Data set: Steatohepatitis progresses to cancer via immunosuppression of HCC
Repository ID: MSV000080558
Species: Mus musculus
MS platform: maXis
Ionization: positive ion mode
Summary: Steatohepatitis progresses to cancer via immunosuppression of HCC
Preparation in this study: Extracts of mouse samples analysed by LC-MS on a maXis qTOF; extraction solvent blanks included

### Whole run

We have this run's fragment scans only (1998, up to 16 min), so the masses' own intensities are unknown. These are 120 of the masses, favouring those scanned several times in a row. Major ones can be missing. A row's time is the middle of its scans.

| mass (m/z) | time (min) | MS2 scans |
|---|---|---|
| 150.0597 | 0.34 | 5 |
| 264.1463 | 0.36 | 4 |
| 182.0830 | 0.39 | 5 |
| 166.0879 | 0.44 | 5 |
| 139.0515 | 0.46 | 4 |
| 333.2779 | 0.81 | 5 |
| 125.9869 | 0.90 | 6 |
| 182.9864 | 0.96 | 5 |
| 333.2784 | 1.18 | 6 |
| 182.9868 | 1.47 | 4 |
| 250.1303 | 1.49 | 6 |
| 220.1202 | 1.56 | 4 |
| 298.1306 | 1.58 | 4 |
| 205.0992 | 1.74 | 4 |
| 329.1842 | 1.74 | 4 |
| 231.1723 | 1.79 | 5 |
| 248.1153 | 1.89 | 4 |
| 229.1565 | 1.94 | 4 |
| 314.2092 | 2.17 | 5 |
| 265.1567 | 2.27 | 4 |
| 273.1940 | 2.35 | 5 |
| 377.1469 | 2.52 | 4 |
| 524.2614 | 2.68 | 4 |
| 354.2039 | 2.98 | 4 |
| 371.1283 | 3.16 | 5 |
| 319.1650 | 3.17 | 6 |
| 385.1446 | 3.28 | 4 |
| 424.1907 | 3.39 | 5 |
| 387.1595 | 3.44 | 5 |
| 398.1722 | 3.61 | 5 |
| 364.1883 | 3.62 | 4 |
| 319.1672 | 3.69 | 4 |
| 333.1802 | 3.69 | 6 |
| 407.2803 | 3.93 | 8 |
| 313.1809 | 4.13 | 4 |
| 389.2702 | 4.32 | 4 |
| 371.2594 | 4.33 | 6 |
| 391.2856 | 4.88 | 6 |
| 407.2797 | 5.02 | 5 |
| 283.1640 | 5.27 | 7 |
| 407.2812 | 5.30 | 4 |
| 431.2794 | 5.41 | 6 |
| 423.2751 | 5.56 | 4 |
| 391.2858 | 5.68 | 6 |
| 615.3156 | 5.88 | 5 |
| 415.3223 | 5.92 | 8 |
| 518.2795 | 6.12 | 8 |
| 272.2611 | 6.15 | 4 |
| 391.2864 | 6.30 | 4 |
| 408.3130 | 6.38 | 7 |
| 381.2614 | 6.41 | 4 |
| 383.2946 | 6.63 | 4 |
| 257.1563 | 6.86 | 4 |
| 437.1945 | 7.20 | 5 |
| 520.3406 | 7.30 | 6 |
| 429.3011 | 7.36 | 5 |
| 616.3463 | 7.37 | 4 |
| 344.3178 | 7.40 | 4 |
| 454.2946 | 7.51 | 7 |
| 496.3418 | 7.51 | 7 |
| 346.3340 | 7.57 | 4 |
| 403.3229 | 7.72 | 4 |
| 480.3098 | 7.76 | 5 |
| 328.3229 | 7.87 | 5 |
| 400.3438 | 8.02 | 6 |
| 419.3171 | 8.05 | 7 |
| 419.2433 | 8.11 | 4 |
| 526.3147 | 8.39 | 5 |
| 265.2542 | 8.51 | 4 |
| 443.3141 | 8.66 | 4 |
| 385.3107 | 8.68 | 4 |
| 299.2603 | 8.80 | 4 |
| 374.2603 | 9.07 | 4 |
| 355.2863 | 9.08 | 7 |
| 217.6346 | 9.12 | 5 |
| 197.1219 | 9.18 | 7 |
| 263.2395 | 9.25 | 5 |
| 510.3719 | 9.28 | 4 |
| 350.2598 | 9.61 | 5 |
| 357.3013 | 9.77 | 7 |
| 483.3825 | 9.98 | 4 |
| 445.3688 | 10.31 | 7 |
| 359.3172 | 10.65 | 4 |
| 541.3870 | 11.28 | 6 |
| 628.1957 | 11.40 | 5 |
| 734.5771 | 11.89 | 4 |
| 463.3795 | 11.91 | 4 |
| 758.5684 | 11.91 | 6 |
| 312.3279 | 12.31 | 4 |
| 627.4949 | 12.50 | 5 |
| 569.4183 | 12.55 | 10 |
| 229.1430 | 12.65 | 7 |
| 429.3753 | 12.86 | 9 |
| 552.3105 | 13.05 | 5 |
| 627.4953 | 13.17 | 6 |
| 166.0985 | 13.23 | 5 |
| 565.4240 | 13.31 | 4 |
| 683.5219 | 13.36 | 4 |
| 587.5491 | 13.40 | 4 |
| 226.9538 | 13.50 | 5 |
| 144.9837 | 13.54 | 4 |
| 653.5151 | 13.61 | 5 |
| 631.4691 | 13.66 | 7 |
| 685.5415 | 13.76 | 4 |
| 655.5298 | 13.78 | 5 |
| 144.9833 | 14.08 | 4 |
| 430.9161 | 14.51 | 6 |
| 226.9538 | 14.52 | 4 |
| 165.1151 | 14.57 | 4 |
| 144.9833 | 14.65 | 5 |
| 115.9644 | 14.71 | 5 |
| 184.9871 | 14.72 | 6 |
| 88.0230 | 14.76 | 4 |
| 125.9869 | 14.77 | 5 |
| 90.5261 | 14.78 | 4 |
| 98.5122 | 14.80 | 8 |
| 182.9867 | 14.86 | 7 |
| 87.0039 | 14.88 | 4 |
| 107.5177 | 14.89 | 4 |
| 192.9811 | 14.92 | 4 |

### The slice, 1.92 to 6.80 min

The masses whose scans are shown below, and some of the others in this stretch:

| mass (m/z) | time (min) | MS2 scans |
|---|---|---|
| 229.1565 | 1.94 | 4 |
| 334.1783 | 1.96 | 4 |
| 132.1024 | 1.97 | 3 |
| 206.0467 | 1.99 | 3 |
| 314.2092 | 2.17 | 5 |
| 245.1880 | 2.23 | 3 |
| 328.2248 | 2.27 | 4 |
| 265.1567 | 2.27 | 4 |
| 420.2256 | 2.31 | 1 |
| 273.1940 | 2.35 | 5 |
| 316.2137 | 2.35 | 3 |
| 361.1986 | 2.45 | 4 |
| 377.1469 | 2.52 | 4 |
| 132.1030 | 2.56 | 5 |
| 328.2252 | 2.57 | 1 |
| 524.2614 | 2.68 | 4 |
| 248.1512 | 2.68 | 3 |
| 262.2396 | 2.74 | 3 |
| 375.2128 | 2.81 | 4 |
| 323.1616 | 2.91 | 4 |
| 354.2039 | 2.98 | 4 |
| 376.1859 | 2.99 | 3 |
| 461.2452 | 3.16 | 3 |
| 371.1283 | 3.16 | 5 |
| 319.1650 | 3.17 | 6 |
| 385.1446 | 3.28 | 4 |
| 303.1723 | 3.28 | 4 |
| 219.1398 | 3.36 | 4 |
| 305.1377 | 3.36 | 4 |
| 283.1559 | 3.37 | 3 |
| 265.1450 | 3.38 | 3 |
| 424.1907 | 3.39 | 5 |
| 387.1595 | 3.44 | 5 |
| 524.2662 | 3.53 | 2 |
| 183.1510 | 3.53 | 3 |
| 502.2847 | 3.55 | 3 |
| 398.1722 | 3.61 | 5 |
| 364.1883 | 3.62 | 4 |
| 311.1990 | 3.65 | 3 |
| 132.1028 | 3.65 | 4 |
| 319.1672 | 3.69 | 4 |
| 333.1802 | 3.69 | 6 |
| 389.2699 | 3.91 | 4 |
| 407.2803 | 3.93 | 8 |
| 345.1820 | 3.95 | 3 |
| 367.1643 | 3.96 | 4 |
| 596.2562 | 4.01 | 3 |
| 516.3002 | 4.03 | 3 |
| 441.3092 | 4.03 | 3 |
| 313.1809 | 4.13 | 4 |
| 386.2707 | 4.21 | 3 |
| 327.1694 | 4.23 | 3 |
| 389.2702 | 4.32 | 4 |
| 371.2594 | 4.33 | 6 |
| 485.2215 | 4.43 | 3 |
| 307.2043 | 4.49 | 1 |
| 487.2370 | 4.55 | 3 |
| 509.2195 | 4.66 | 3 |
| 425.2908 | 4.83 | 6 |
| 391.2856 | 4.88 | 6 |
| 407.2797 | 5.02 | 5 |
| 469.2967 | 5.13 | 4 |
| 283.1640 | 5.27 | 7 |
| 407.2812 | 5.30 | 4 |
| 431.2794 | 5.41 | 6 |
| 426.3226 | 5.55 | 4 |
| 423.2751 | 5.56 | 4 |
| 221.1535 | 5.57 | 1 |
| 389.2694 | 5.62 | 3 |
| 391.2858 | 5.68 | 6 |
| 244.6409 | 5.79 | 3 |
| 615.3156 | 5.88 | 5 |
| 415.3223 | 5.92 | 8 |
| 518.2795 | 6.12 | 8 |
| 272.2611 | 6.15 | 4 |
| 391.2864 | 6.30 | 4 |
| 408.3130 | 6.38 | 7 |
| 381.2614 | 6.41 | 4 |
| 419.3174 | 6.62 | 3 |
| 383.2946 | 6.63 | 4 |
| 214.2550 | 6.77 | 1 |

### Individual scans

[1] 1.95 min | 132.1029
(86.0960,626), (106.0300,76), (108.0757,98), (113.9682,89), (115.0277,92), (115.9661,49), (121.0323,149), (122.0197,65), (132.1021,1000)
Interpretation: Ion C6H14NO2+, likely [M+H]+ of C6H13NO2; structure open. Likely class: Carboxylic acids and derivatives.
Structure candidates for C6H13NO2 [M+H]+, most likely first: Isoleucine, CCC(C)C(N)C(=O)O (0.21); Leucine, CC(C)CC(N)C(=O)O (0.05); other (0.74)
Assigned peaks: m/z 86.0960 C5H12N+ (loss of CH2O2); m/z 132.1021 C6H14NO2+ (precursor)

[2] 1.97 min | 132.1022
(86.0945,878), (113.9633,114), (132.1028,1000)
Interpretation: Ion C6H14NO2+, likely [M+H]+ of C6H13NO2; structure open. Likely class: Carboxylic acids and derivatives.
Structure candidates for C6H13NO2 [M+H]+, most likely first: Leucine, CC(C)CC(N)C(=O)O (0.25); Isoleucine, CCC(C)C(N)C(=O)O (0.11); other (0.64)
Assigned peaks: m/z 86.0945 C5H12N+ (loss of CH2O2); m/z 132.1028 C6H14NO2+ (precursor)

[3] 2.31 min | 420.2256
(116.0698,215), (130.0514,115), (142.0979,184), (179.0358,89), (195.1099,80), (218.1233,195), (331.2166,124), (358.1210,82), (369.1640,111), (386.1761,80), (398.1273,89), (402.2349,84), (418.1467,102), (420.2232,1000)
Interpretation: Ion formula probably C20H30N5O5+. This scan alone may not settle the call.

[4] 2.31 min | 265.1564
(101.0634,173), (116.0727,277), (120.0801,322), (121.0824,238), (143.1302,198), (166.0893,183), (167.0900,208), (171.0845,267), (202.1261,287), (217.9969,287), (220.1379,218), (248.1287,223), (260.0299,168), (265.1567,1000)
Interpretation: The ion is C14H21N2O3+. This scan alone may not settle the call.

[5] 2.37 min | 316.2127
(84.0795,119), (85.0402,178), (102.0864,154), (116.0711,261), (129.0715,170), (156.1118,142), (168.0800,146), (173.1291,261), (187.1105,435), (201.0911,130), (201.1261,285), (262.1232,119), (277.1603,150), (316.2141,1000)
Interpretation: Ion formula probably C16H30NO5+. This scan alone may not settle the call.

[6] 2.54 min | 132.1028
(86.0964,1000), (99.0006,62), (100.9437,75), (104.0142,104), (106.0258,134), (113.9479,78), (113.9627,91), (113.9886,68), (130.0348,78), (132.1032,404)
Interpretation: Ion C6H14NO2+, likely [M+H]+ of C6H13NO2; structure open. Likely class: Carboxylic acids and derivatives.
Structure candidates for C6H13NO2 [M+H]+, most likely first: Isoleucine, CCC(C)C(N)C(=O)O (0.21); Leucine, CC(C)CC(N)C(=O)O (0.05); other (0.74)
Assigned peaks: m/z 86.0964 C5H12N+ (loss of CH2O2); m/z 132.1032 C6H14NO2+ (precursor)

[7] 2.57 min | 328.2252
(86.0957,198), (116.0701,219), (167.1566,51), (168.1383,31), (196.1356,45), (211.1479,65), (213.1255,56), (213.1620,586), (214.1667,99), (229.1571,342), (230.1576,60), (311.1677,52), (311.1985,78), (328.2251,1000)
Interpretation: Ion C16H30N3O4+, likely [M+H]+ of C16H29N3O4; structure open. Likely class: Carboxylic acids and derivatives.
Structure candidates for C16H29N3O4 [M+H]+, most likely first: Leu-Val-Pro, CC(C)CC(N)C(=O)NC(C(=O)N1CCCC1C(=O)O)C(C)C (0.06); Ile-Val-Pro, CCC(C)C(N)C(=O)NC(C(=O)N1CCCC1C(=O)O)C(C)C (0.04); Val-Leu-Pro, CC(C)CC(NC(=O)C(N)C(C)C)C(=O)N1CCCC1C(=O)O (0.03); other (0.87)
Assigned peaks: m/z 86.0957 C5H12N+; m/z 116.0701 C5H10NO2+; m/z 168.1383 C10H18NO+; m/z 213.1620 C11H21N2O2+; m/z 311.1985 C16H27N2O4+ (loss of NH3); m/z 328.2251 C16H30N3O4+ (precursor)

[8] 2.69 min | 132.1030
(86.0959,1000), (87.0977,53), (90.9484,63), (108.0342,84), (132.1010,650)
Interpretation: Ion C6H14NO2+, likely [M+H]+ of C6H13NO2; structure open. Likely class: Carboxylic acids and derivatives.
Structure candidates for C6H13NO2 [M+H]+, most likely first: Leucine, CC(C)CC(N)C(=O)O (0.30); Isoleucine, CCC(C)C(N)C(=O)O (0.03); other (0.67)
Assigned peaks: m/z 86.0959 C5H12N+ (loss of CH2O2); m/z 132.1010 C6H14NO2+ (precursor)

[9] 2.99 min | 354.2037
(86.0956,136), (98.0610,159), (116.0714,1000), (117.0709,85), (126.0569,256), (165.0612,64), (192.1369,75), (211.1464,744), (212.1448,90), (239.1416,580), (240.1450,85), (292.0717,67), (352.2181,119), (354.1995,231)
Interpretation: Ion C17H28N3O5+, likely [M+H]+ of C17H27N3O5; structure open. Likely class: Carboxylic acids and derivatives.
Structure candidates for C17H27N3O5 [M+H]+, most likely first: CCC(C)C(NC(=O)C1CCCN1C=O)C(=O)N1CCCC1C(=O)O (in silico) (0.12); CC(C)CC(NC(=O)C1CCCN1C=O)C(=O)N1CCCC1C(=O)O (in silico) (0.06); other (0.82)
Assigned peaks: m/z 86.0956 C5H12N+; m/z 98.0610 C5H8NO+; m/z 116.0714 C5H10NO2+; m/z 117.0709 C9H9+; m/z 192.1369 C12H18NO+; m/z 211.1464 C16H19+; m/z 212.1448 C15H18N+; m/z 354.1995 C17H28N3O5+ (precursor)

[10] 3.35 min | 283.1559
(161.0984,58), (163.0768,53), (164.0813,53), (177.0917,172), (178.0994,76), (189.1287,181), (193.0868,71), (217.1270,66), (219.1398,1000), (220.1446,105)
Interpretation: Ion C15H23O5+, likely [M+H]+ of C15H22O5; structure open.
Assigned peaks: m/z 163.0768 C10H11O2+; m/z 177.0917 C11H13O2+; m/z 189.1287 C13H17O+ (loss of C2H6O4); m/z 193.0868 C11H13O3+ (loss of C4H10O2); m/z 219.1398 C14H19O2+ (loss of CH2O2 + H2O)

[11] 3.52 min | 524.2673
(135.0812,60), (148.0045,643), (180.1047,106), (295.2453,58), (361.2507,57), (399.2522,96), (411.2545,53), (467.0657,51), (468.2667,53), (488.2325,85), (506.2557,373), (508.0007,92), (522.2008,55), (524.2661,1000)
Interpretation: The ion is C25H43NNaO7S+.
Assigned peaks: m/z 135.0812 C9H11O+; m/z 180.1047 C7H18NO2S+; m/z 506.2557 C25H41NNaO6S+ (loss of H2O); m/z 524.2661 C25H43NNaO7S+ (precursor)

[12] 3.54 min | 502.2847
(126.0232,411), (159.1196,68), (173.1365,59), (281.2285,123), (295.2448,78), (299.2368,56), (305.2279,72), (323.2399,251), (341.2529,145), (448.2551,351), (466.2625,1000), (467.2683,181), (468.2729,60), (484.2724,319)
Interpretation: Ion C25H44NO7S+, likely [M+H]+ of C25H43NO7S; structure open. Likely class: Steroids and steroid derivatives.
Structure candidates for C25H43NO7S [M+H]+, most likely first: CC(CC(=O)NCCS(=O)(=O)O)C1CCC2C3C(O)C(O)C4CC(O)CCC4(C)C3CCC12C (in silico) (0.14); CC(CC(=O)NCCS(=O)(=O)O)C1CCC2C3C(O)CC4CC(O)CCC4(C)C3CC(O)C12C (0.06); other (0.80)
Assigned peaks: m/z 126.0232 C2H8NO3S+; m/z 159.1196 C9H19S+; m/z 173.1365 C10H21S+; m/z 281.2285 C18H33S+; m/z 341.2529 C20H37O2S+; m/z 448.2551 C25H38NO4S+ (loss of 3 H2O); m/z 466.2625 C25H40NO5S+ (loss of 2 H2O); m/z 484.2724 C25H42NO6S+ (loss of H2O)

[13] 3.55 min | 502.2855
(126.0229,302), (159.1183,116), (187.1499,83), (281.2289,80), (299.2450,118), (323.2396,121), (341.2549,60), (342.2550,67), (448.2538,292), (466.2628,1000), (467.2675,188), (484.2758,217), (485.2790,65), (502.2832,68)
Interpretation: Ion C25H44NO7S+, likely [M+H]+ of C25H43NO7S; structure open. Likely class: Steroids and steroid derivatives.
Structure candidates for C25H43NO7S [M+H]+, most likely first: CC(CC(=O)NCCS(=O)(=O)O)C1CCC2C3C(O)C(O)C4CC(O)CCC4(C)C3CCC12C (in silico) (0.14); CC(CC(=O)NCCS(=O)(=O)O)C1CCC2C3C(O)CC4CC(O)CCC4(C)C3CC(O)C12C (0.06); other (0.80)
Assigned peaks: m/z 126.0229 C2H8NO3S+; m/z 281.2289 C18H33S+; m/z 448.2538 C25H38NO4S+ (loss of 3 H2O); m/z 466.2628 C25H40NO5S+ (loss of 2 H2O); m/z 484.2758 C25H42NO6S+ (loss of H2O); m/z 502.2832 C25H44NO7S+ (precursor)

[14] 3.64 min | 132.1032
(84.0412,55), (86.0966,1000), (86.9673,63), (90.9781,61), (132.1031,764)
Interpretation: Ion C6H14NO2+, likely [M+H]+ of C6H13NO2; structure open. Likely class: Carboxylic acids and derivatives.
Structure candidates for C6H13NO2 [M+H]+, most likely first: Isoleucine, CCC(C)C(N)C(=O)O (0.19); Leucine, CC(C)CC(N)C(=O)O (0.05); other (0.76)
Assigned peaks: m/z 86.0966 C5H12N+ (loss of CH2O2); m/z 132.1031 C6H14NO2+ (precursor)

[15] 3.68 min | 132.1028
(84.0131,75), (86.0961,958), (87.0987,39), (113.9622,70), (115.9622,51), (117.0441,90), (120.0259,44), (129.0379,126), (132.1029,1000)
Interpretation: Ion C6H14NO2+, likely [M+H]+ of C6H13NO2; structure open. Likely class: Carboxylic acids and derivatives.
Structure candidates for C6H13NO2 [M+H]+, most likely first: Leucine, CC(C)CC(N)C(=O)O (0.35); Isoleucine, CCC(C)C(N)C(=O)O (0.04); other (0.61)
Assigned peaks: m/z 86.0961 C5H12N+ (loss of CH2O2); m/z 132.1029 C6H14NO2+ (precursor)

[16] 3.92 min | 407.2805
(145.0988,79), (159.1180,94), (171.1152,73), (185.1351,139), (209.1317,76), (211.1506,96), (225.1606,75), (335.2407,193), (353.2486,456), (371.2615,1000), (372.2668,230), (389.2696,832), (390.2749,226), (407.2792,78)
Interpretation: The ion is C24H39O5+. Likely class: Steroids and steroid derivatives.
Assigned peaks: m/z 159.1180 C12H15+; m/z 171.1152 C13H15+; m/z 209.1317 C16H17+; m/z 353.2486 C24H33O2+ (loss of 3 H2O); m/z 371.2615 C24H35O3+ (loss of 2 H2O); m/z 389.2696 C24H37O4+ (loss of H2O); m/z 407.2792 C24H39O5+ (precursor)

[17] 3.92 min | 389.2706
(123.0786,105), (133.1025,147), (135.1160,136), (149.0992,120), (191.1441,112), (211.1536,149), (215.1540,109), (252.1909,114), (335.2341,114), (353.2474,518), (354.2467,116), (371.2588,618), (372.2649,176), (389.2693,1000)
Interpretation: The ion is C24H37O4+. Likely class: Steroids and steroid derivatives.
Structure candidates, most likely first: 3,12-Diketocholanic acid, CC(CCC(=O)O)C1CCC2C3CCC4CC(=O)CCC4(C)C3CC(=O)C12C as [M+H]+ (0.21); CC(CCC(=O)O)C1CCC2C3C(O)C(O)C4CC(O)CCC4(C)C3CC(O)C12C as [M+H-2H2O]+ (0.08); other (0.71)
Assigned peaks: m/z 123.0786 C8H11O+; m/z 133.1025 C10H13+; m/z 135.1160 C10H15+; m/z 191.1441 C13H19O+; m/z 335.2341 C24H31O+ (loss of 3 H2O); m/z 353.2474 C24H33O2+ (loss of 2 H2O); m/z 371.2588 C24H35O3+ (loss of H2O); m/z 389.2693 C24H37O4+ (precursor)

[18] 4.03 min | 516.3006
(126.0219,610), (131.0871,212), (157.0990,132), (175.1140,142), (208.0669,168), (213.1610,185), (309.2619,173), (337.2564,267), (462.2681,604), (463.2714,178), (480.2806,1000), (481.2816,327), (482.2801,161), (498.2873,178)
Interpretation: Ion C26H46NO7S+, likely [M+H]+ of C26H45NO7S; structure open. Likely class: Steroids and steroid derivatives.
Structure candidates for C26H45NO7S [M+H]+, most likely first: taurohyocholic acid, CC(CCC(=O)NCCS(=O)(=O)O)C1CCC2C3C(O)C(O)C4CC(O)CCC4(C)C3CCC12C (0.10); CC(CCC(=O)NCCS(=O)(=O)O)C1CCC2C3(O)CCC4CC(O)CCC4(C)C3CC(O)C12C (0.06); other (0.84)
Assigned peaks: m/z 126.0219 C2H8NO3S+; m/z 175.1140 C9H19OS+; m/z 309.2619 C20H37S+; m/z 462.2681 C26H40NO4S+ (loss of 3 H2O); m/z 480.2806 C26H42NO5S+ (loss of 2 H2O); m/z 498.2873 C26H44NO6S+ (loss of H2O)

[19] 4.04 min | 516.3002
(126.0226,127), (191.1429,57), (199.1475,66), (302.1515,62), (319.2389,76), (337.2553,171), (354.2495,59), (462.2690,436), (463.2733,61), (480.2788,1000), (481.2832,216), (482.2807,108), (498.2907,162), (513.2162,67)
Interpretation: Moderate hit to taurohyocholic acid, OC1CCC2(C)C(C1)C(O)C(O)C1C3CCC(C(C)CCC(=O)NCCS(=O)(=O)O)C3(C)CCC12; C26H45NO7S as [M+H]+. The formula is firmer than the structure. Belongs to Lipids and lipid-like molecules > Steroids and steroid derivatives.
Assigned peaks: m/z 126.0226 C2H8NO3S+; m/z 319.2389 C24H31+; m/z 462.2690 C26H40NO4S+ (loss of 3 H2O); m/z 480.2788 C26H42NO5S+ (loss of 2 H2O); m/z 498.2907 C26H44NO6S+ (loss of H2O)

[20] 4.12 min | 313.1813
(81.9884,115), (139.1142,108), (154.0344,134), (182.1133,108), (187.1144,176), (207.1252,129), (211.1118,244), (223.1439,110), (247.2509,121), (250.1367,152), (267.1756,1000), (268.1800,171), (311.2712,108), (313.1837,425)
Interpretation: The ion is C20H25O3+.
Assigned peaks: m/z 211.1118 C15H15O+; m/z 267.1756 C19H23O+ (loss of CH2O2)

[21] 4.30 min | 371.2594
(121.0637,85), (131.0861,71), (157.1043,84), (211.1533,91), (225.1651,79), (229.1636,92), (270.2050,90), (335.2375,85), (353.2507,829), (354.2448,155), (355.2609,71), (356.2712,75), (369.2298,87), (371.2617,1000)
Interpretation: The ion is C24H35O3+.
Assigned peaks: m/z 121.0637 C8H9O+; m/z 131.0861 C10H11+; m/z 225.1651 C17H21+; m/z 335.2375 C24H31O+ (loss of 2 H2O); m/z 353.2507 C24H33O2+ (loss of H2O); m/z 371.2617 C24H35O3+ (precursor)

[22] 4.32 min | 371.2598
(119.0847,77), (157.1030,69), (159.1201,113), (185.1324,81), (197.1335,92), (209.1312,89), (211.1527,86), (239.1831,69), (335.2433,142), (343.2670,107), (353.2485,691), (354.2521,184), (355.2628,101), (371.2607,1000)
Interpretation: The ion is C24H35O3+.
Assigned peaks: m/z 119.0847 C9H11+; m/z 185.1324 C14H17+; m/z 197.1335 C15H17+; m/z 209.1312 C16H17+; m/z 353.2485 C24H33O2+ (loss of H2O); m/z 371.2607 C24H35O3+ (precursor)

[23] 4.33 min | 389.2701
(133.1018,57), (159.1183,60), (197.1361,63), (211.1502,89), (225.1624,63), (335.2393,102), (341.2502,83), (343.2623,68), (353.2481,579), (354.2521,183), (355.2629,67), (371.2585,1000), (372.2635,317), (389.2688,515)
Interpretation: The ion is C24H37O4+. Likely class: Steroids and steroid derivatives.
Assigned peaks: m/z 133.1018 C10H13+; m/z 159.1183 C12H15+; m/z 211.1502 C16H19+; m/z 225.1624 C17H21+; m/z 335.2393 C24H31O+ (loss of 3 H2O); m/z 341.2502 C23H33O2+ (loss of CH4O2); m/z 343.2623 C23H35O2+ (loss of CH2O2); m/z 353.2481 C24H33O2+ (loss of 2 H2O); m/z 371.2585 C24H35O3+ (loss of H2O); m/z 389.2688 C24H37O4+ (precursor)

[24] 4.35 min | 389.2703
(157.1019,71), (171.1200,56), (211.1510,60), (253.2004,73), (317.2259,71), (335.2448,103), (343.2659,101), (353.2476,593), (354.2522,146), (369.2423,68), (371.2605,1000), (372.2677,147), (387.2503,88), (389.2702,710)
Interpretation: The ion is C24H37O4+. Likely class: Steroids and steroid derivatives.
Assigned peaks: m/z 157.1019 C12H13+; m/z 317.2259 C24H29+; m/z 343.2659 C23H35O2+ (loss of CH2O2); m/z 353.2476 C24H33O2+ (loss of 2 H2O); m/z 371.2605 C24H35O3+ (loss of H2O); m/z 389.2702 C24H37O4+ (precursor)

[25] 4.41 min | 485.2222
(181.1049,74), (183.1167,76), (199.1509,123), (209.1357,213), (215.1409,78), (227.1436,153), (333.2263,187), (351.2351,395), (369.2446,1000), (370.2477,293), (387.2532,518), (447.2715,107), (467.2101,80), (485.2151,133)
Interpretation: The ion is C24H37O8S+. Likely class: Steroids and steroid derivatives.
Assigned peaks: m/z 183.1167 C14H15+; m/z 199.1509 C12H23S+; m/z 209.1357 C13H21S+; m/z 215.1409 C15H19O+; m/z 369.2446 C21H37O3S+; m/z 387.2532 C24H35O4+ (loss of H2O4S); m/z 467.2101 C24H35O7S+ (loss of H2O); m/z 485.2151 C24H37O8S+ (precursor)

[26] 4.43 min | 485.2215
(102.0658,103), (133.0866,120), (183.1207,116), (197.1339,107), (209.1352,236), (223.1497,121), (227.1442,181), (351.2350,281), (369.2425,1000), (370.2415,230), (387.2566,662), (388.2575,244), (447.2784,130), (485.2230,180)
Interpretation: The ion is C24H37O8S+. Likely class: Steroids and steroid derivatives.
Assigned peaks: m/z 133.0866 C6H13O3+; m/z 183.1207 C11H19S+; m/z 209.1352 C13H21S+; m/z 369.2425 C21H37O3S+; m/z 387.2566 C24H35O4+ (loss of H2O4S); m/z 485.2230 C24H37O8S+ (precursor)

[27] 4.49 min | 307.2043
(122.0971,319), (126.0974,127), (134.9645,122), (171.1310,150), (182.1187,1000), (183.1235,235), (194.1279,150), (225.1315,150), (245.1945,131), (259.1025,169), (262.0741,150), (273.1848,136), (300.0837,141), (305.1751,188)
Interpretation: Ion formula probably C17H27N2O3+. This scan alone may not settle the call. Some main peaks are unassigned, so the spectrum may be mixed.

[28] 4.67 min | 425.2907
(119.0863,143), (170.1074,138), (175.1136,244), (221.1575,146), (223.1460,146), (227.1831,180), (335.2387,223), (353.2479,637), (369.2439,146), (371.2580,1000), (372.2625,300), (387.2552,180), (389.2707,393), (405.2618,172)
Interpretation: Ion C24H41O6+, likely [M+H]+ of C24H40O6; structure open. Likely class: Steroids and steroid derivatives.
Structure candidates for C24H40O6 [M+H]+, most likely first: CC(CCC(=O)O)C1CCC2C3C(O)C(O)C4CC(O)C(O)CC4(C)C3CCC12C (0.16); CC(CCC(=O)O)C1CCC2C3C(O)C(O)C4CC(O)CCC4(C)C3CC(O)C12C (0.12); other (0.72)
Assigned peaks: m/z 119.0863 C9H11+; m/z 223.1460 C17H19+; m/z 353.2479 C24H33O2+; m/z 371.2580 C24H35O3+ (loss of 3 H2O); m/z 389.2707 C24H37O4+ (loss of 2 H2O)

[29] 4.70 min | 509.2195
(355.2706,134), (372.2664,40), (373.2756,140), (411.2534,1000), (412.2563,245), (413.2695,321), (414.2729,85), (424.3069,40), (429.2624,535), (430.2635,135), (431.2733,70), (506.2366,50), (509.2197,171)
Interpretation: Ion C24H38NaO8S+, likely [M+Na]+ of C24H38O8S; structure open. Likely class: Steroids and steroid derivatives.
Structure candidates for C24H38O8S [M+Na]+, most likely first: CC(CCC(=O)O)C1CCC2C3C(O)CC4CC(OS(=O)(=O)O)CCC4(C)C3CC(=O)C12C (in silico) (0.13); CC(CCC(=O)O)C1CCC2C3C(OS(=O)(=O)O)CC4CC(=O)CCC4(C)C3CC(O)C12C (0.13); CC(CCC(=O)O)C1CCC2C3C(=O)CC4CC(O)CCC4(C)C3CC(OS(=O)(=O)O)C12C (in silico) (0.03); other (0.71)
Assigned peaks: m/z 411.2534 C24H36NaO4+ (loss of H2O4S); m/z 413.2695 C24H38NaO4+ (loss of O4S); m/z 429.2624 C24H38NaO5+ (loss of SO3); m/z 509.2197 C24H38NaO8S+ (precursor)

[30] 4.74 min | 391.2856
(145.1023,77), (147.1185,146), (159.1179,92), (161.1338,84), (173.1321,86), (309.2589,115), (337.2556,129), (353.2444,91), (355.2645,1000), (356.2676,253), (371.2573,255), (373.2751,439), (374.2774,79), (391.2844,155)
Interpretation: The ion is C24H39O4+. Likely class: Steroids and steroid derivatives.
Assigned peaks: m/z 145.1023 C11H13+; m/z 159.1179 C12H15+; m/z 161.1338 C12H17+; m/z 173.1321 C13H17+; m/z 309.2589 C23H33+; m/z 337.2556 C24H33O+ (loss of 3 H2O); m/z 355.2645 C24H35O2+ (loss of 2 H2O); m/z 373.2751 C24H37O3+ (loss of H2O)

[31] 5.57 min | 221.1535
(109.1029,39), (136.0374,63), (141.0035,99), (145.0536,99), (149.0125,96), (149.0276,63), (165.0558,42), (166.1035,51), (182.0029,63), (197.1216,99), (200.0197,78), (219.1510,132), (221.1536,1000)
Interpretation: Ion formula probably C12H22NaO2+. Another ion of the same compound would help confirm this.

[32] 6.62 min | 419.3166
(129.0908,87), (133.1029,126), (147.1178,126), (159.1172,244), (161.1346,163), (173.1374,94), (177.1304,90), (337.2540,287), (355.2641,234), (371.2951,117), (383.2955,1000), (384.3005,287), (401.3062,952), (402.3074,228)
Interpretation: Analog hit: Muricholic acid | CC(CCC(=O)O)C1CCC2C3C(O)C(O)C4CC(O)CCC4(C)C3CCC12C | [M+H-H2O]+ | delta +28.0313 | +C2H4. That gives C26H43O4+. Treat the relationship as a lead only.
Assigned peaks: m/z 133.1029 C10H13+; m/z 147.1178 C11H15+; m/z 159.1172 C12H15+; m/z 337.2540 C24H33O+; m/z 355.2641 C24H35O2+; m/z 383.2955 C26H39O2+ (loss of 2 H2O); m/z 401.3062 C26H41O3+ (loss of H2O)

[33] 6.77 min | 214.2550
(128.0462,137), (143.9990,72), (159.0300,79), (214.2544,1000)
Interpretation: Ion formula probably C14H32N+.

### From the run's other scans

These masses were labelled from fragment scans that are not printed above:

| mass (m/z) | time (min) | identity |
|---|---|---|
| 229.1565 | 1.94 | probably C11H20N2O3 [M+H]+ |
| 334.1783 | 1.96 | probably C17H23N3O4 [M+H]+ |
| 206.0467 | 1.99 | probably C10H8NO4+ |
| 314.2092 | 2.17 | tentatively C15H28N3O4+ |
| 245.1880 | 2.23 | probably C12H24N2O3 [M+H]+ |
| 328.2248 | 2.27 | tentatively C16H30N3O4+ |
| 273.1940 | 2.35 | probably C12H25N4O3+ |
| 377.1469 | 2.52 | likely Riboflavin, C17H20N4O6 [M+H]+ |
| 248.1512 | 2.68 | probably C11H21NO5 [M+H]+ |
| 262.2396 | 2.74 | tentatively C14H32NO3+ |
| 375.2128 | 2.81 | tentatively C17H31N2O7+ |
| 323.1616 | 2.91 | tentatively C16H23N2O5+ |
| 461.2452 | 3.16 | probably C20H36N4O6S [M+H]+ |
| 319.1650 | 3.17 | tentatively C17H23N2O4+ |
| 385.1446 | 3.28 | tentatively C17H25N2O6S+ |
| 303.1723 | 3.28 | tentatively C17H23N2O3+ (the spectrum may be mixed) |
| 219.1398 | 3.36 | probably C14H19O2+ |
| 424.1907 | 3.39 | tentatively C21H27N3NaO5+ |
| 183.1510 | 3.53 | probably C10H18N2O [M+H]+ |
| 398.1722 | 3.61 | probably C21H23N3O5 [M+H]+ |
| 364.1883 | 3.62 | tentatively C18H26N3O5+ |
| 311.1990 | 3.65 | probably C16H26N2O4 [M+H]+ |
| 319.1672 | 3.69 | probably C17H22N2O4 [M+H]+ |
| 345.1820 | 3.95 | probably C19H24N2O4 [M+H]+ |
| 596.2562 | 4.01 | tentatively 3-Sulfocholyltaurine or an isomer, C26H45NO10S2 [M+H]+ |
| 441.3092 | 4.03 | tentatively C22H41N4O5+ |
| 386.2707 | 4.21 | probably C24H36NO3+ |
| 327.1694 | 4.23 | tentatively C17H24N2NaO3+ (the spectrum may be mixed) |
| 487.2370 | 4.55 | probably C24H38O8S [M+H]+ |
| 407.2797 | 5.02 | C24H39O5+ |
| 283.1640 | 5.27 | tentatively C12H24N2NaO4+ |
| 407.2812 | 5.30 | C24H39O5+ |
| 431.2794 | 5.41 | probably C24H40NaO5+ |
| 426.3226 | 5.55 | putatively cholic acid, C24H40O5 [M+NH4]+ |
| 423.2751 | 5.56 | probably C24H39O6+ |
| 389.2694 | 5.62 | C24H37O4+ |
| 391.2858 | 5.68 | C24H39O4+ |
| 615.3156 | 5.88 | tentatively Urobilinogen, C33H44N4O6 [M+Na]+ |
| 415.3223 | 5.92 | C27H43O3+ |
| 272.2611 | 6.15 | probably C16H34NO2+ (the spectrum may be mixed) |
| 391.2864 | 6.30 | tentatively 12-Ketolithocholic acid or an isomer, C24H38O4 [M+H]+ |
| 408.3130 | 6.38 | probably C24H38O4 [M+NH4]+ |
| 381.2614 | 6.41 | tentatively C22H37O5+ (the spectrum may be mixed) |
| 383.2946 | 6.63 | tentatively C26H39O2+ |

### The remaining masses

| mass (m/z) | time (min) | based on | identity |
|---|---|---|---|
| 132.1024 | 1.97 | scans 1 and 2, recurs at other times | probably C6H13NO2 [M+H]+ (perhaps background, or a peak's tail) |
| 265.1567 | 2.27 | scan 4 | probably C14H21N2O3+ |
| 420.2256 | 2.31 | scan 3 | tentatively C20H30N5O5+ |
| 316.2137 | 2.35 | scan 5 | tentatively C16H30NO5+ |
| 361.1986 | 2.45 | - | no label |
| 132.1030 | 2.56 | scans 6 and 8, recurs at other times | probably C6H13NO2 [M+H]+ (perhaps background, or a peak's tail) |
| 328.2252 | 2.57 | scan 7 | probably C16H29N3O4 [M+H]+ |
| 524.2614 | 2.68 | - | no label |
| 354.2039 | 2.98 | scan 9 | probably C17H27N3O5 [M+H]+ |
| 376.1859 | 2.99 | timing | probably [M+Na]+ of the molecule that gives 354.2039 (C17H27N3O5) |
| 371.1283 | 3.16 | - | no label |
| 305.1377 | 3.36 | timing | probably [M+Na]+ of the molecule that gives 283.1559 (C15H22O5) |
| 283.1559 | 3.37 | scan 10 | probably C15H22O5 [M+H]+ |
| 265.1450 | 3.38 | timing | probably [M+H-H2O]+ of the molecule that gives 283.1559 (C15H22O5) |
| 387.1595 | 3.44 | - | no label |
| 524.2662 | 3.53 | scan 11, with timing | probably [M+Na]+ of the molecule that gives 502.2847 (C25H43NO7S) |
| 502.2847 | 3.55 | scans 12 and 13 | probably C25H43NO7S [M+H]+ |
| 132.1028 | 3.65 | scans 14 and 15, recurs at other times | probably C6H13NO2 [M+H]+ (perhaps background, or a peak's tail) |
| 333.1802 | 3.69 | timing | probably [M+Na]+ of the molecule that gives 311.1990 (C16H26N2O4) |
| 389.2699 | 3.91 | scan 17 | C24H37O4+ |
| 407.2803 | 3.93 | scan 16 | C24H39O5+ |
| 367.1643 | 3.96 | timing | probably [M+Na]+ of the molecule that gives 345.1820 (C19H24N2O4) |
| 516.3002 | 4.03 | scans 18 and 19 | tentatively taurohyocholic acid or an isomer, C26H45NO7S [M+H]+ |
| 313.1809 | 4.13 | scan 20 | C20H25O3+ |
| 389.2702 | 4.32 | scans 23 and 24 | C24H37O4+ |
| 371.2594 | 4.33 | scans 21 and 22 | C24H35O3+ |
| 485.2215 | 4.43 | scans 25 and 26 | C24H37O8S+ |
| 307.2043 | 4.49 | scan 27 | tentatively C17H27N2O3+ (the spectrum may be mixed) |
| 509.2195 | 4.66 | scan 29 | probably C24H38O8S [M+Na]+ |
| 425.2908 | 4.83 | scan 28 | probably C24H40O6 [M+H]+ |
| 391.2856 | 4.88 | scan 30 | C24H39O4+ |
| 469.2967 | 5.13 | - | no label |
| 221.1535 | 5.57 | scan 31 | tentatively C12H22NaO2+ |
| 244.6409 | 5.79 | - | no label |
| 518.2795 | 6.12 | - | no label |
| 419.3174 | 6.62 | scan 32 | C26H43O4+ |
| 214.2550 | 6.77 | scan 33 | tentatively C14H32N+ |

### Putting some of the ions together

- At 2.98 min, 2 masses probably come from one molecule, C17H27N3O5: 354.2039 [M+H]+ and 376.1859 [M+Na]+.
- At 3.37 min, 3 masses probably come from one molecule, C15H22O5: 283.1559 [M+H]+, 305.1377 [M+Na]+ and 265.1450 [M+H-H2O]+.
- At 3.55 min, 2 masses probably come from one molecule, C25H43NO7S: 502.2847 [M+H]+ and 524.2662 [M+Na]+.
- At 3.65 min, 2 masses probably come from one molecule, C16H26N2O4: 311.1990 [M+H]+ and 333.1802 [M+Na]+.
- At 3.95 min, 2 masses probably come from one molecule, C19H24N2O4: 345.1820 [M+H]+ and 367.1643 [M+Na]+.